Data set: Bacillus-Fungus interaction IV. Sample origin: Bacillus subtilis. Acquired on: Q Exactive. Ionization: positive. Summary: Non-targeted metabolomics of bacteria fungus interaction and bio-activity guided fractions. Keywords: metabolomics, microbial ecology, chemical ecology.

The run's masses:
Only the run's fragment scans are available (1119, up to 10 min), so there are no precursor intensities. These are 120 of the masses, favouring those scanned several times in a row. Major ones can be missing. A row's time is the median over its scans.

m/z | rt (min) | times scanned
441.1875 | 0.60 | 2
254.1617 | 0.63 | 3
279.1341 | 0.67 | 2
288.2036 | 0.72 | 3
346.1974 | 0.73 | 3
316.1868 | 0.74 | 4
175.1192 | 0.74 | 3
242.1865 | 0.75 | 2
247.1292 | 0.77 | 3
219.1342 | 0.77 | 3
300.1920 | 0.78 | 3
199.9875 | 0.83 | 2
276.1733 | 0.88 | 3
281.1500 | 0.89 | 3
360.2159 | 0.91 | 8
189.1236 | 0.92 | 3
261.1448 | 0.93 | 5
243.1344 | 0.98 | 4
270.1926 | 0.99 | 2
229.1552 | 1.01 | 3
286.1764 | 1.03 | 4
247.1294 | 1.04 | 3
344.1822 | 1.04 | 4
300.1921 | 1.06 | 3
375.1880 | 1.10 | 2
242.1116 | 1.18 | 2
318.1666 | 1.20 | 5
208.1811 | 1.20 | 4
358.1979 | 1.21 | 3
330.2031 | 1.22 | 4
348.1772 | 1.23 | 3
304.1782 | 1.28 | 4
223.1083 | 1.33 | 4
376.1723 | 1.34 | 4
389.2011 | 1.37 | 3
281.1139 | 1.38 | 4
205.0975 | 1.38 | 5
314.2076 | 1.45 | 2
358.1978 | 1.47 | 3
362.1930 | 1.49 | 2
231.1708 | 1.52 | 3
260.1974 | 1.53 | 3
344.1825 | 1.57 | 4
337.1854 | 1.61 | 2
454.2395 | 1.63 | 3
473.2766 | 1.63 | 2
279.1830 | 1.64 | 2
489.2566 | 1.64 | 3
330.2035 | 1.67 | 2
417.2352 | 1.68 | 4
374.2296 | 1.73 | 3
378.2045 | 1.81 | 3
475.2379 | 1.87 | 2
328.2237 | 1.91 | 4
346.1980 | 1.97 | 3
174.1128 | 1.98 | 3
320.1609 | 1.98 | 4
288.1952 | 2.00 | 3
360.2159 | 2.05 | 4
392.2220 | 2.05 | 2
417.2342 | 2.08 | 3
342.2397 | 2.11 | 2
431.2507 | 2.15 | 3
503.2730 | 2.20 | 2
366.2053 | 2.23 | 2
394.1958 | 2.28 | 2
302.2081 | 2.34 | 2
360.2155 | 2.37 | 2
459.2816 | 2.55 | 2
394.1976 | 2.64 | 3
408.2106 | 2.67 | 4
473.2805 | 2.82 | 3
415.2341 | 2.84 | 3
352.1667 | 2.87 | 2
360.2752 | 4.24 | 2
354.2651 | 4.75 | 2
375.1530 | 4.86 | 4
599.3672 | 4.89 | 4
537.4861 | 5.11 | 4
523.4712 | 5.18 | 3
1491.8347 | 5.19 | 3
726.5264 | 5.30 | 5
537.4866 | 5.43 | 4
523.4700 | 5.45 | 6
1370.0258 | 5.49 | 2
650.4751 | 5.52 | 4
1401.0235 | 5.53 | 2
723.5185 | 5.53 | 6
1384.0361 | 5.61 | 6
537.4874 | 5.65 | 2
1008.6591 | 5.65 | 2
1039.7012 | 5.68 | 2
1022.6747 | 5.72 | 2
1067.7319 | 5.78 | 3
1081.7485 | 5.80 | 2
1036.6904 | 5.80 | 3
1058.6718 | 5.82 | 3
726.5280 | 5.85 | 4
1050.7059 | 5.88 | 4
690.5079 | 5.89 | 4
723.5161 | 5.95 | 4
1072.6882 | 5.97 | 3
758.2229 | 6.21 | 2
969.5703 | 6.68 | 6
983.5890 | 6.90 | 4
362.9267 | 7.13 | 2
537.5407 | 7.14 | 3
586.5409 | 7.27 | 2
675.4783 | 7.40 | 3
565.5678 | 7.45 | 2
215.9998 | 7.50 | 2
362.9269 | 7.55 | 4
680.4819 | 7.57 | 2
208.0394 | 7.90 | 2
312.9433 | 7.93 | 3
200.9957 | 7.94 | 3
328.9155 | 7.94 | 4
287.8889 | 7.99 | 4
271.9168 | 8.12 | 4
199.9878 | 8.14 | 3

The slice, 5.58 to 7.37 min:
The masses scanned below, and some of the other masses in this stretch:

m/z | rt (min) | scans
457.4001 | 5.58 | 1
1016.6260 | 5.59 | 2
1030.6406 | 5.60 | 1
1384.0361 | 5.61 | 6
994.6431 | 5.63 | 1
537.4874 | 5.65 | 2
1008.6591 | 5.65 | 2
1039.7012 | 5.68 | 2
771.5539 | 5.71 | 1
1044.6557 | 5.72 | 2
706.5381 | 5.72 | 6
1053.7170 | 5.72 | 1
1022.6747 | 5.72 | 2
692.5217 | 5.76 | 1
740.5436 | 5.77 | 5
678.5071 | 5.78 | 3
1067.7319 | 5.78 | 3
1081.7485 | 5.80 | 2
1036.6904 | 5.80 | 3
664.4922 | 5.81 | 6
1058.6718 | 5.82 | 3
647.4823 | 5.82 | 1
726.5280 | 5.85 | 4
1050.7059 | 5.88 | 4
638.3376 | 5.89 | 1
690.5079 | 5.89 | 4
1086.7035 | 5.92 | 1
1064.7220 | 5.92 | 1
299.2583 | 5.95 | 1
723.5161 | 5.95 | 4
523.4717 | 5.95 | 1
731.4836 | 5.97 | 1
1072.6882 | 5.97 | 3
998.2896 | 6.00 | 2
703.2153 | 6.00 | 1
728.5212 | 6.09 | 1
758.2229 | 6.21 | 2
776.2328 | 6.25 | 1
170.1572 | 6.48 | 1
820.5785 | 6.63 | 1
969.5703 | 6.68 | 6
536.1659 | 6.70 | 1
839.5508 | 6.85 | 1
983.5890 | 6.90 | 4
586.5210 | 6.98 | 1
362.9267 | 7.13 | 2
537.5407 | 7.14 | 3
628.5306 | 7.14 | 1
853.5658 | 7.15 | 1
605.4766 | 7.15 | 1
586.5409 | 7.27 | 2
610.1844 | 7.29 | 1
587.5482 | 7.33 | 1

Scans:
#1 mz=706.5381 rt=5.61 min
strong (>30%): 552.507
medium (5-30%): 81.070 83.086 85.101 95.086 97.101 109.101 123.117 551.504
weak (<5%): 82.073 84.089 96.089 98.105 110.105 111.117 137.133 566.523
The ion is C38H77NO8P+. Estimated probability 0.99.
Annotated peaks:
  81.070 = C6H9+
  83.086 = C6H11+
  85.101 = C6H13+
  95.086 = C7H11+
  97.101 = C7H13+
  109.101 = C8H13+
  123.117 = C9H15+
  551.504 = C35H67O4+

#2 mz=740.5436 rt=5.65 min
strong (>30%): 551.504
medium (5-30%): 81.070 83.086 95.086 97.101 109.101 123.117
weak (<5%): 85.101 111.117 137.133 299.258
phosphatidylglycerol (or its isomer BMP); PG 32:0; C38H75O10P; [M+NH4]+.
Annotated peaks:
  81.070 = C6H9+
  83.086 = C6H11+
  85.101 = C6H13+
  95.086 = C7H11+
  97.101 = C7H13+
  109.101 = C8H13+
  123.117 = C9H15+
  299.258 = C18H35O3+
  551.504 = C35H67O4+

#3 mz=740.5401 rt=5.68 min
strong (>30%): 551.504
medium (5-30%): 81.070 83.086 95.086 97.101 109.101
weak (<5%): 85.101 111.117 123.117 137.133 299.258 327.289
[M+NH4]+ of PG 32:0, C38H75O10P (rule-based lipid annotation). Only the total of carbons and double bonds is known.
Annotated peaks:
  81.070 = C6H9+
  83.086 = C6H11+
  85.101 = C6H13+
  95.086 = C7H11+
  97.101 = C7H13+
  109.101 = C8H13+
  111.117 = C8H15+
  123.117 = C9H15+
  299.258 = C18H35O3+
  551.504 = C35H67O4+

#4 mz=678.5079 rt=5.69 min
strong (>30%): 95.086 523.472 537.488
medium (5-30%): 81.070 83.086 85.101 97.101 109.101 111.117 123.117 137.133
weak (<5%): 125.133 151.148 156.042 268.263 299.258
Fragments are those of a phosphatidylethanolamine. Mass fits PE 31:0, C36H72NO8P, as [M+H]+.
Annotated peaks:
  81.070 = C6H9+
  83.086 = C6H11+
  85.101 = C6H13+
  95.086 = C7H11+
  97.101 = C7H13+
  109.101 = C8H13+
  111.117 = C8H15+
  123.117 = C9H15+
  125.133 = C9H17+
  137.133 = C10H17+
  268.263 = C17H34NO+
  523.472 = C33H63O4+
  537.488 = C34H65O4+

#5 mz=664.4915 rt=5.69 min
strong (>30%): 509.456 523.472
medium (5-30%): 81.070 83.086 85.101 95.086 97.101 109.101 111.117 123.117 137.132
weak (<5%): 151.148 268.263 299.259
Fragments are those of a phosphatidylethanolamine. Mass fits PE 30:0, C35H70NO8P, as [M+H]+. Sum composition; the individual chains are not resolved.
Annotated peaks:
  81.070 = C6H9+
  83.086 = C6H11+
  85.101 = C6H13+
  95.086 = C7H11+
  97.101 = C7H13+
  109.101 = C8H13+
  111.117 = C8H15+
  123.117 = C9H15+
  137.132 = C10H17+
  268.263 = C17H34NO+
  509.456 = C32H61O4+
  523.472 = C33H63O4+

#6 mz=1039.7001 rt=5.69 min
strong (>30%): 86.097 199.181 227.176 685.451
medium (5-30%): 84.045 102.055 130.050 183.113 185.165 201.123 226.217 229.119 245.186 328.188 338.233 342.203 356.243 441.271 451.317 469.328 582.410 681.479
Surfactin B, CC(C)CCCCCCCCC1CC(=O)NC(CCC(=O)O)C(=O)NC(CC(C)C)C(=O)NC(CC(C)C)C(=O)NC(C(C)C)C(=O)NC(CC(=O)O)C(=O)NC(CC(C)C)C(=O)NC(CC(C)C)C(=O)O1 or a close isomer (C52H91N7O13, [M+NH4]+). Estimated probability 0.98. Class: Peptidomimetics.
Ranked candidates for C52H91N7O13 [M+NH4]+:
  Surfactin B, CC(C)CCCCCCCCC1CC(=O)NC(CCC(=O)O)C(=O)NC(CC(C)C)C(=O)NC(CC(C)C)C(=O)NC(C(C)C)C(=O)NC(CC(=O)O)C(=O)NC(CC(C)C)C(=O)NC(CC(C)C)C(=O)O1 17%
  Surfactin, CCCCCCCCCCCC1CC(=O)NC(CCC(=O)O)C(=O)NC(CC(C)C)C(=O)NC(CC(C)C)C(=O)NC(C(C)C)C(=O)NC(CC(=O)O)C(=O)NC(CC(C)C)C(=O)NC(CC(C)C)C(=O)O1 9%
  CCC(C)C1NC(=O)C(CC(C)C)NC(=O)C(CC(=O)O)NC(=O)C(C(C)C)NC(=O)C(CC(C)C)NC(=O)C(CC(C)C)NC(=O)C(CCC(=O)O)NC(=O)CC(CCCCCCCCC(C)C)OC1=O 6%
  CCC(C)CCCCCCCC1CC(=O)NC(CCC(=O)O)C(=O)NC(CC(C)C)C(=O)NC(CC(C)C)C(=O)NC(C(C)C)C(=O)NC(CC(=O)O)C(=O)NC(CC(C)C)C(=O)NC(CC(C)C)C(=O)O1 4%
  other 64%
Annotated peaks:
  84.045 = C4H6NO+
  86.097 = C5H12N+
  102.055 = C4H8NO2+
  130.050 = C5H8NO3+
  183.113 = C9H15N2O2+
  185.165 = C10H21N2O+
  199.181 = C11H23N2O+
  201.123 = C9H17N2O3+
  226.217 = C14H28NO+
  227.176 = C12H23N2O2+
  245.186 = C12H25N2O3+

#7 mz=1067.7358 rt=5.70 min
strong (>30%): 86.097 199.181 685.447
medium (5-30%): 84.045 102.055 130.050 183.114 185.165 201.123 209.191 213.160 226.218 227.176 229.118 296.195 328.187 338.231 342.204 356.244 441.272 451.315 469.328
Surfactin D, CC(C)CCCCCCCCCCC1CC(=O)NC(CCC(=O)O)C(=O)NC(CC(C)C)C(=O)NC(CC(C)C)C(=O)NC(C(C)C)C(=O)NC(CC(=O)O)C(=O)NC(CC(C)C)C(=O)NC(CC(C)C)C(=O)O1 or a close isomer (C54H95N7O13, [M+NH4]+). Estimated probability 0.95. Class: Peptidomimetics.
Annotated peaks:
  84.045 = C4H6NO+
  86.097 = C5H12N+
  102.055 = C4H8NO2+
  130.050 = C5H8NO3+
  183.114 = C9H15N2O2+
  185.165 = C10H21N2O+
  199.181 = C11H23N2O+
  201.123 = C9H17N2O3+
  209.191 = C14H25O+
  213.160 = C11H21N2O2+
  226.218 = C14H28NO+
  227.176 = C12H23N2O2+

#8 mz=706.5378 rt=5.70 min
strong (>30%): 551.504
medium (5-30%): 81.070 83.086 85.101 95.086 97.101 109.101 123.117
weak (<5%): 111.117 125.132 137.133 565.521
The ion is C38H77NO8P+. Estimated probability 1.00. Class: Glycerophospholipids.
Annotated peaks:
  81.070 = C6H9+
  83.086 = C6H11+
  85.101 = C6H13+
  95.086 = C7H11+
  97.101 = C7H13+
  109.101 = C8H13+
  111.117 = C8H15+
  123.117 = C9H15+
  551.504 = C35H67O4+

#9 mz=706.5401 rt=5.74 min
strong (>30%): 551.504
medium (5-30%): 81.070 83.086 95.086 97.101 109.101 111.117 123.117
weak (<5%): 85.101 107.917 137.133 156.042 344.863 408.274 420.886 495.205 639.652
The ion is C38H77NO8P+. Estimated probability 1.00. Class: Glycerophospholipids.
Annotated peaks:
  81.070 = C6H9+
  83.086 = C6H11+
  85.101 = C6H13+
  95.086 = C7H11+
  97.101 = C7H13+
  109.101 = C8H13+
  111.117 = C8H15+
  123.117 = C9H15+
  137.133 = C10H17+
  551.504 = C35H67O4+

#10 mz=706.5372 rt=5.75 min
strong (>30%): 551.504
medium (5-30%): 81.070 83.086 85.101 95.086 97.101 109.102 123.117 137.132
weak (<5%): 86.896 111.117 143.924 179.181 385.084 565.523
The ion is C38H77NO8P+. Estimated probability 1.00. Class: Glycerophospholipids.
Annotated peaks:
  81.070 = C6H9+
  83.086 = C6H11+
  85.101 = C6H13+
  95.086 = C7H11+
  97.101 = C7H13+
  109.102 = C8H13+
  123.117 = C9H15+
  137.132 = C10H17+
  551.504 = C35H67O4+

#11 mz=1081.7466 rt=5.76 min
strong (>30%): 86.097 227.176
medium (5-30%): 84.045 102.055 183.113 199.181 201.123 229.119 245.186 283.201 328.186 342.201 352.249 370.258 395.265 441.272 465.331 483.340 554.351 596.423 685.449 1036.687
C55H101N8O13+; most likely C55H97N7O13 as [M+NH4]+. No structure assigned. Estimated probability 0.95. Class: Peptidomimetics.
Annotated peaks:
  84.045 = C4H6NO+
  86.097 = C5H12N+
  102.055 = C4H8NO2+
  183.113 = C9H15N2O2+
  199.181 = C11H23N2O+
  201.123 = C9H17N2O3+
  227.176 = C12H23N2O2+
  245.186 = C12H25N2O3+
  328.186 = C15H26N3O5+
  596.423 = C27H58N5O9+
  1036.687 = C53H94N7O13+ loss of C2H7N

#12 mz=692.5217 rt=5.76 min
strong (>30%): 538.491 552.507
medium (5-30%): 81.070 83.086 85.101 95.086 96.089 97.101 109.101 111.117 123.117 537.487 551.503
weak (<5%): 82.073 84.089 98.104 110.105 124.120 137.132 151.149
The ion is C37H75NO8P+. Estimated probability 0.96. Class: Glycerophospholipids.
Annotated peaks:
  81.070 = C6H9+
  83.086 = C6H11+
  85.101 = C6H13+
  95.086 = C7H11+
  97.101 = C7H13+
  109.101 = C8H13+
  111.117 = C8H15+
  123.117 = C9H15+
  137.132 = C10H17+
  537.487 = C34H65O4+
  551.503 = C35H67O4+

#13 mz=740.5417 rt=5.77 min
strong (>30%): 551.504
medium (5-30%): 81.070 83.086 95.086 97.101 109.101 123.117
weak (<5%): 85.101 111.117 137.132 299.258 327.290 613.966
PG 32:0, C38H75O10P, [M+NH4]+; phosphatidylglycerol (or its isomer BMP) by its class-specific fragments.
Annotated peaks:
  81.070 = C6H9+
  83.086 = C6H11+
  95.086 = C7H11+
  97.101 = C7H13+
  109.101 = C8H13+
  111.117 = C8H15+
  123.117 = C9H15+
  551.504 = C35H67O4+

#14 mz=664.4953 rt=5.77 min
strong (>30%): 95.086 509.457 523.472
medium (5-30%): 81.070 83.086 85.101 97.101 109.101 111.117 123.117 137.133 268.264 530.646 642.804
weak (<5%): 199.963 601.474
Fragments are those of a phosphatidylethanolamine. Mass fits PE 30:0, C35H70NO8P, as [M+H]+.
Annotated peaks:
  81.070 = C6H9+
  83.086 = C6H11+
  85.101 = C6H13+
  95.086 = C7H11+
  97.101 = C7H13+
  109.101 = C8H13+
  111.117 = C8H15+
  123.117 = C9H15+
  137.133 = C10H17+
  268.264 = C17H34NO+
  509.457 = C32H61O4+
  523.472 = C33H63O4+

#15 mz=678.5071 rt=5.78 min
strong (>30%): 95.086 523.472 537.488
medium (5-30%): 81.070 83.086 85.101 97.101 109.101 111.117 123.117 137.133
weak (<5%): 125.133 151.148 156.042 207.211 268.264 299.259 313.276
Fragments are those of a phosphatidylethanolamine. Mass fits PE 31:0, C36H72NO8P, as [M+H]+.
Annotated peaks:
  81.070 = C6H9+
  83.086 = C6H11+
  85.101 = C6H13+
  95.086 = C7H11+
  97.101 = C7H13+
  109.101 = C8H13+
  111.117 = C8H15+
  123.117 = C9H15+
  125.133 = C9H17+
  137.133 = C10H17+
  523.472 = C33H63O4+
  537.488 = C34H65O4+

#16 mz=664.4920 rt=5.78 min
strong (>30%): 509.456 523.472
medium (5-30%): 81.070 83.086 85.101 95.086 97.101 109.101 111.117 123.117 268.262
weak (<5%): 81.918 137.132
Level 3: PE 30:0 | C35H70NO8P | [M+H]+.
Annotated peaks:
  81.070 = C6H9+
  83.086 = C6H11+
  85.101 = C6H13+
  95.086 = C7H11+
  97.101 = C7H13+
  109.101 = C8H13+
  111.117 = C8H15+
  123.117 = C9H15+
  137.132 = C10H17+
  268.262 = C17H34NO+
  509.456 = C32H61O4+
  523.472 = C33H63O4+

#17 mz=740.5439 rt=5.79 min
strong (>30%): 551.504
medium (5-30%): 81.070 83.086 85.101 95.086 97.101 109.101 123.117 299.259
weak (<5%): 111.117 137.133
Level 3: PG 32:0 | C38H75O10P | [M+NH4]+.
Annotated peaks:
  81.070 = C6H9+
  83.086 = C6H11+
  85.101 = C6H13+
  95.086 = C7H11+
  97.101 = C7H13+
  109.101 = C8H13+
  111.117 = C8H15+
  123.117 = C9H15+
  299.259 = C18H35O3+
  551.504 = C35H67O4+

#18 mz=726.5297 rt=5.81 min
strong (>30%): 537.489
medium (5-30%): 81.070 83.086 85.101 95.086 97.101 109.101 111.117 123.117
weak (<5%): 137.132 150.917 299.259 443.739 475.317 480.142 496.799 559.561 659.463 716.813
Lipid: PG 31:0 (C37H73O10P, [M+NH4]+).
Annotated peaks:
  81.070 = C6H9+
  83.086 = C6H11+
  85.101 = C6H13+
  95.086 = C7H11+
  97.101 = C7H13+
  109.101 = C8H13+
  111.117 = C8H15+
  123.117 = C9H15+
  299.259 = C18H35O3+
  537.489 = C34H65O4+
  659.463 = C36H68O8P+

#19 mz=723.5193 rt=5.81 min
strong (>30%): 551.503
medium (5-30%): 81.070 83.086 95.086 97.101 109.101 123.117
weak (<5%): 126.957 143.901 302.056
C38H76O10P+; most likely C38H75O10P as [M+H]+. No structure assigned. Estimated probability 0.96. Class: Glycerophospholipids.
Annotated peaks:
  81.070 = C6H9+
  83.086 = C6H11+
  95.086 = C7H11+
  97.101 = C7H13+
  109.101 = C8H13+
  123.117 = C9H15+
  551.503 = C35H67O4+

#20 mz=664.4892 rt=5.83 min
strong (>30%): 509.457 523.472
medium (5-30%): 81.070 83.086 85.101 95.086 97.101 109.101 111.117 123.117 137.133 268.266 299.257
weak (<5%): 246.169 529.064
PE 30:0, C35H70NO8P, [M+H]+; phosphatidylethanolamine by its class-specific fragments.
Annotated peaks:
  81.070 = C6H9+
  83.086 = C6H11+
  85.101 = C6H13+
  95.086 = C7H11+
  97.101 = C7H13+
  109.101 = C8H13+
  111.117 = C8H15+
  123.117 = C9H15+
  137.133 = C10H17+
  299.257 = C18H35O3+
  509.457 = C32H61O4+
  523.472 = C33H63O4+

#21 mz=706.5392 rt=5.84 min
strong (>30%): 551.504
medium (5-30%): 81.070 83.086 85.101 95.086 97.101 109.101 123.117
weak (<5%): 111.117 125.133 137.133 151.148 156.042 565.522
The ion is C38H77NO8P+. Estimated probability 1.00. Class: Glycerophospholipids.
Annotated peaks:
  81.070 = C6H9+
  83.086 = C6H11+
  85.101 = C6H13+
  95.086 = C7H11+
  97.101 = C7H13+
  109.101 = C8H13+
  123.117 = C9H15+
  551.504 = C35H67O4+

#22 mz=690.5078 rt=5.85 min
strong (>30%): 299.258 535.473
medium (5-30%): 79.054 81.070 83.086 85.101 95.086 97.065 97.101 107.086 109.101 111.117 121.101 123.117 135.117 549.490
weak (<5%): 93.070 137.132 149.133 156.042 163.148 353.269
The ion is C37H73NO8P+. Estimated probability 1.00. Class: Glycerophospholipids.
Annotated peaks:
  79.054 = C6H7+
  81.070 = C6H9+
  83.086 = C6H11+
  85.101 = C6H13+
  93.070 = C7H9+
  95.086 = C7H11+
  97.065 = C6H9O+
  97.101 = C7H13+
  107.086 = C8H11+
  109.101 = C8H13+
  111.117 = C8H15+
  121.101 = C9H13+
  123.117 = C9H15+
  135.117 = C10H15+
  137.132 = C10H17+
  299.258 = C18H35O3+
  535.473 = C34H63O4+
  549.490 = C35H65O4+

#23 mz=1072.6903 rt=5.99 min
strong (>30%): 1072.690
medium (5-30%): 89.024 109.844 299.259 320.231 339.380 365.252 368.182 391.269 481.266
C54H95N7NaO13+; most likely C54H95N7O13 as [M+Na]+. No structure assigned. Estimated probability 0.85. Class: Peptidomimetics.
Ranked candidates for C54H95N7O13 [M+Na]+:
  Surfactin D, CC(C)CCCCCCCCCCC1CC(=O)NC(CCC(=O)O)C(=O)NC(CC(C)C)C(=O)NC(CC(C)C)C(=O)NC(C(C)C)C(=O)NC(CC(=O)O)C(=O)NC(CC(C)C)C(=O)NC(CC(C)C)C(=O)O1 12%
  CCC(C)CCCCCCCCC1CC(=O)NC(CCC(=O)OC)C(=O)NC(CC(C)C)C(=O)NC(CC(C)C)C(=O)NC(C(C)C)C(=O)NC(CC(=O)O)C(=O)NC(CC(C)C)C(=O)NC(CC(C)C)C(=O)O1 6%
  CCC(C)C1NC(=O)C(CC(C)C)NC(=O)C(CC(=O)O)NC(=O)C(C(C)C)NC(=O)C(CC(C)C)NC(=O)C(CC(C)C)NC(=O)C(CCC(=O)O)NC(=O)CC(CCCCCCCCCCC(C)C)OC1=O (in silico) 5%
  CCCCCCCCCCCCCC1CC(=O)NC(CCC(=O)O)C(=O)NC(CC(C)C)C(=O)NC(CC(C)C)C(=O)NC(C(C)C)C(=O)NC(CC(=O)O)C(=O)NC(CC(C)C)C(=O)NC(CC(C)C)C(=O)O1 (in silico) 3%
  other 74%
Annotated peaks:
  89.024 = C3H5O3+
  299.259 = C18H35O3+
  1072.690 = C54H95N7NaO13+ precursor

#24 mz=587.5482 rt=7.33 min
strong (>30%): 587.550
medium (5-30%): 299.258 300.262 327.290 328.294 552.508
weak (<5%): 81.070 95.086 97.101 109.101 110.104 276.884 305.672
Ion formula probably C35H72NO5+. What was isolated is the M+1 isotope of that ion.

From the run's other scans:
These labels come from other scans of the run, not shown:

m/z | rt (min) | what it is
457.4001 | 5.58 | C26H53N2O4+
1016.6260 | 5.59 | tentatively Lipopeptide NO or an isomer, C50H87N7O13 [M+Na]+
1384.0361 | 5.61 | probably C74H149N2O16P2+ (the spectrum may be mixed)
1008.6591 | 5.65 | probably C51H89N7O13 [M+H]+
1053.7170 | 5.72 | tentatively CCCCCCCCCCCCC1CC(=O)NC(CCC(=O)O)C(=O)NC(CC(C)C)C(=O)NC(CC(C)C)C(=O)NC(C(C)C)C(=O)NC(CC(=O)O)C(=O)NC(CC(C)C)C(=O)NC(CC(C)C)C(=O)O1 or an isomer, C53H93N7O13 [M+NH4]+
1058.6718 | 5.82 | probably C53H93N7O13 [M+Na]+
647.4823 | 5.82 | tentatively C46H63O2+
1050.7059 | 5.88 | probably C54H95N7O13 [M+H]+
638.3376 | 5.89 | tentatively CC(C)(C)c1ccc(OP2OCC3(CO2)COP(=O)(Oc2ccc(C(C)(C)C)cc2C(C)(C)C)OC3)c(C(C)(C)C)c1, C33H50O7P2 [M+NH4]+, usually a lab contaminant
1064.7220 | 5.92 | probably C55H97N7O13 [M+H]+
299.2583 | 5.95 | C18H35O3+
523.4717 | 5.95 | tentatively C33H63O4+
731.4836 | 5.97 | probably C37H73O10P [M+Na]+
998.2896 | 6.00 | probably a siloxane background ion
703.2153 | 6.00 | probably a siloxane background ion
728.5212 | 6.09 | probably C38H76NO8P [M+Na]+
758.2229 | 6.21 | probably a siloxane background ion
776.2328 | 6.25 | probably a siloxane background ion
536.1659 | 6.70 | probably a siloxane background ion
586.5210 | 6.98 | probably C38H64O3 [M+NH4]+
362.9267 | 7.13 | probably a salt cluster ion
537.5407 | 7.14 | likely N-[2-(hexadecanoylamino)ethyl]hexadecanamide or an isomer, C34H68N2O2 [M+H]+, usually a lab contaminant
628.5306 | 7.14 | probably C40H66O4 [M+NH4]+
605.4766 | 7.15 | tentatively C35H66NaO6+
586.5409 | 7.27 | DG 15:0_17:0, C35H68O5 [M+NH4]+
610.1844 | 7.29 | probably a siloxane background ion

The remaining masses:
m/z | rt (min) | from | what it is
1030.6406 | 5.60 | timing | probably [M+Na]+ of the molecule that gives 1008.6591 (C51H89N7O13)
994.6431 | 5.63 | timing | probably [M+H]+ of the molecule that gives 1016.6260 (tentatively Lipopeptide NO or an isomer)
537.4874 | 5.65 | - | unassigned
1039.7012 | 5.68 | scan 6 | Surfactin B or an isomer, C52H91N7O13 [M+NH4]+
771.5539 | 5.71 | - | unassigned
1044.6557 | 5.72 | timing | probably [M+Na]+ of the molecule that gives 1039.7012 (Surfactin B or an isomer)
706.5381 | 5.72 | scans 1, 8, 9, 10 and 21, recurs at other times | C38H77NO8P+ (perhaps background, or a peak's tail)
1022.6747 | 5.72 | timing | probably [M+H]+ of the molecule that gives 1039.7012 (Surfactin B or an isomer)
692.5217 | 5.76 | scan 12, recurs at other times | C37H75NO8P+ (perhaps background, or a peak's tail)
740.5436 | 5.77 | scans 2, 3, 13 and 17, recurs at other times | PG 32:0 or its isomer BMP, C38H75O10P [M+NH4]+ (perhaps background, or a peak's tail)
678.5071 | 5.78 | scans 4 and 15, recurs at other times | PE 31:0, C36H72NO8P [M+H]+ (perhaps background, or a peak's tail)
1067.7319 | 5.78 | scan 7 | Surfactin D or an isomer, C54H95N7O13 [M+NH4]+
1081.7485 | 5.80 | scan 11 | probably C55H97N7O13 [M+NH4]+
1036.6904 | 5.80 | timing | probably [M+H]+ of the molecule that gives 1053.7170 (C53H93N7O13)
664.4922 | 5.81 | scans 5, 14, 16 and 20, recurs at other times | PE 30:0, C35H70NO8P [M+H]+ (perhaps background, or a peak's tail)
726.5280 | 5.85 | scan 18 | PG 31:0 or its isomer BMP, C37H73O10P [M+NH4]+
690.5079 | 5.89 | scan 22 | C37H73NO8P+
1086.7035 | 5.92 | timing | probably [M+Na]+ of the molecule that gives 1064.7220 (C55H97N7O13)
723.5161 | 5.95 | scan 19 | probably C38H75O10P [M+H]+
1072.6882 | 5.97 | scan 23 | probably C54H95N7O13 [M+Na]+
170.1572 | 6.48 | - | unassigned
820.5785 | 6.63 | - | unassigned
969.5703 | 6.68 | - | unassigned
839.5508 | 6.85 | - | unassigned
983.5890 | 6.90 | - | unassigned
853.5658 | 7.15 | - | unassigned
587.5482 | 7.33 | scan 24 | perhaps an isotope peak of C35H72NO5+

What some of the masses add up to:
- At 5.59 min, 2 masses probably come from one molecule, tentatively Lipopeptide NO or an isomer (C50H87N7O13): 1016.6260 [M+Na]+ and 994.6431 [M+H]+.
- At 5.65 min, 2 masses probably come from one molecule, C51H89N7O13: 1008.6591 [M+H]+ and 1030.6406 [M+Na]+.
- At 5.68 min, 3 masses probably come from one molecule, Surfactin B or an isomer (C52H91N7O13): 1039.7012 [M+NH4]+, 1022.6747 [M+H]+ and 1044.6557 [M+Na]+.
- At 5.72 min, 2 masses probably come from one molecule, tentatively CCCCCCCCCCCCC1CC(=O)NC(CCC(=O)O)C(=O)NC(CC(C)C)C(=O)NC(CC(C)C)C(=O)NC(C(C)C)C(=O)NC(CC(=O)O)C(=O)NC(CC(C)C)C(=O)NC(CC(C)C)C(=O)O1 or an isomer (C53H93N7O13): 1053.7170 [M+NH4]+ and 1036.6904 [M+H]+.
- At 5.92 min, 2 masses probably come from one molecule, C55H97N7O13: 1064.7220 [M+H]+ and 1086.7035 [M+Na]+.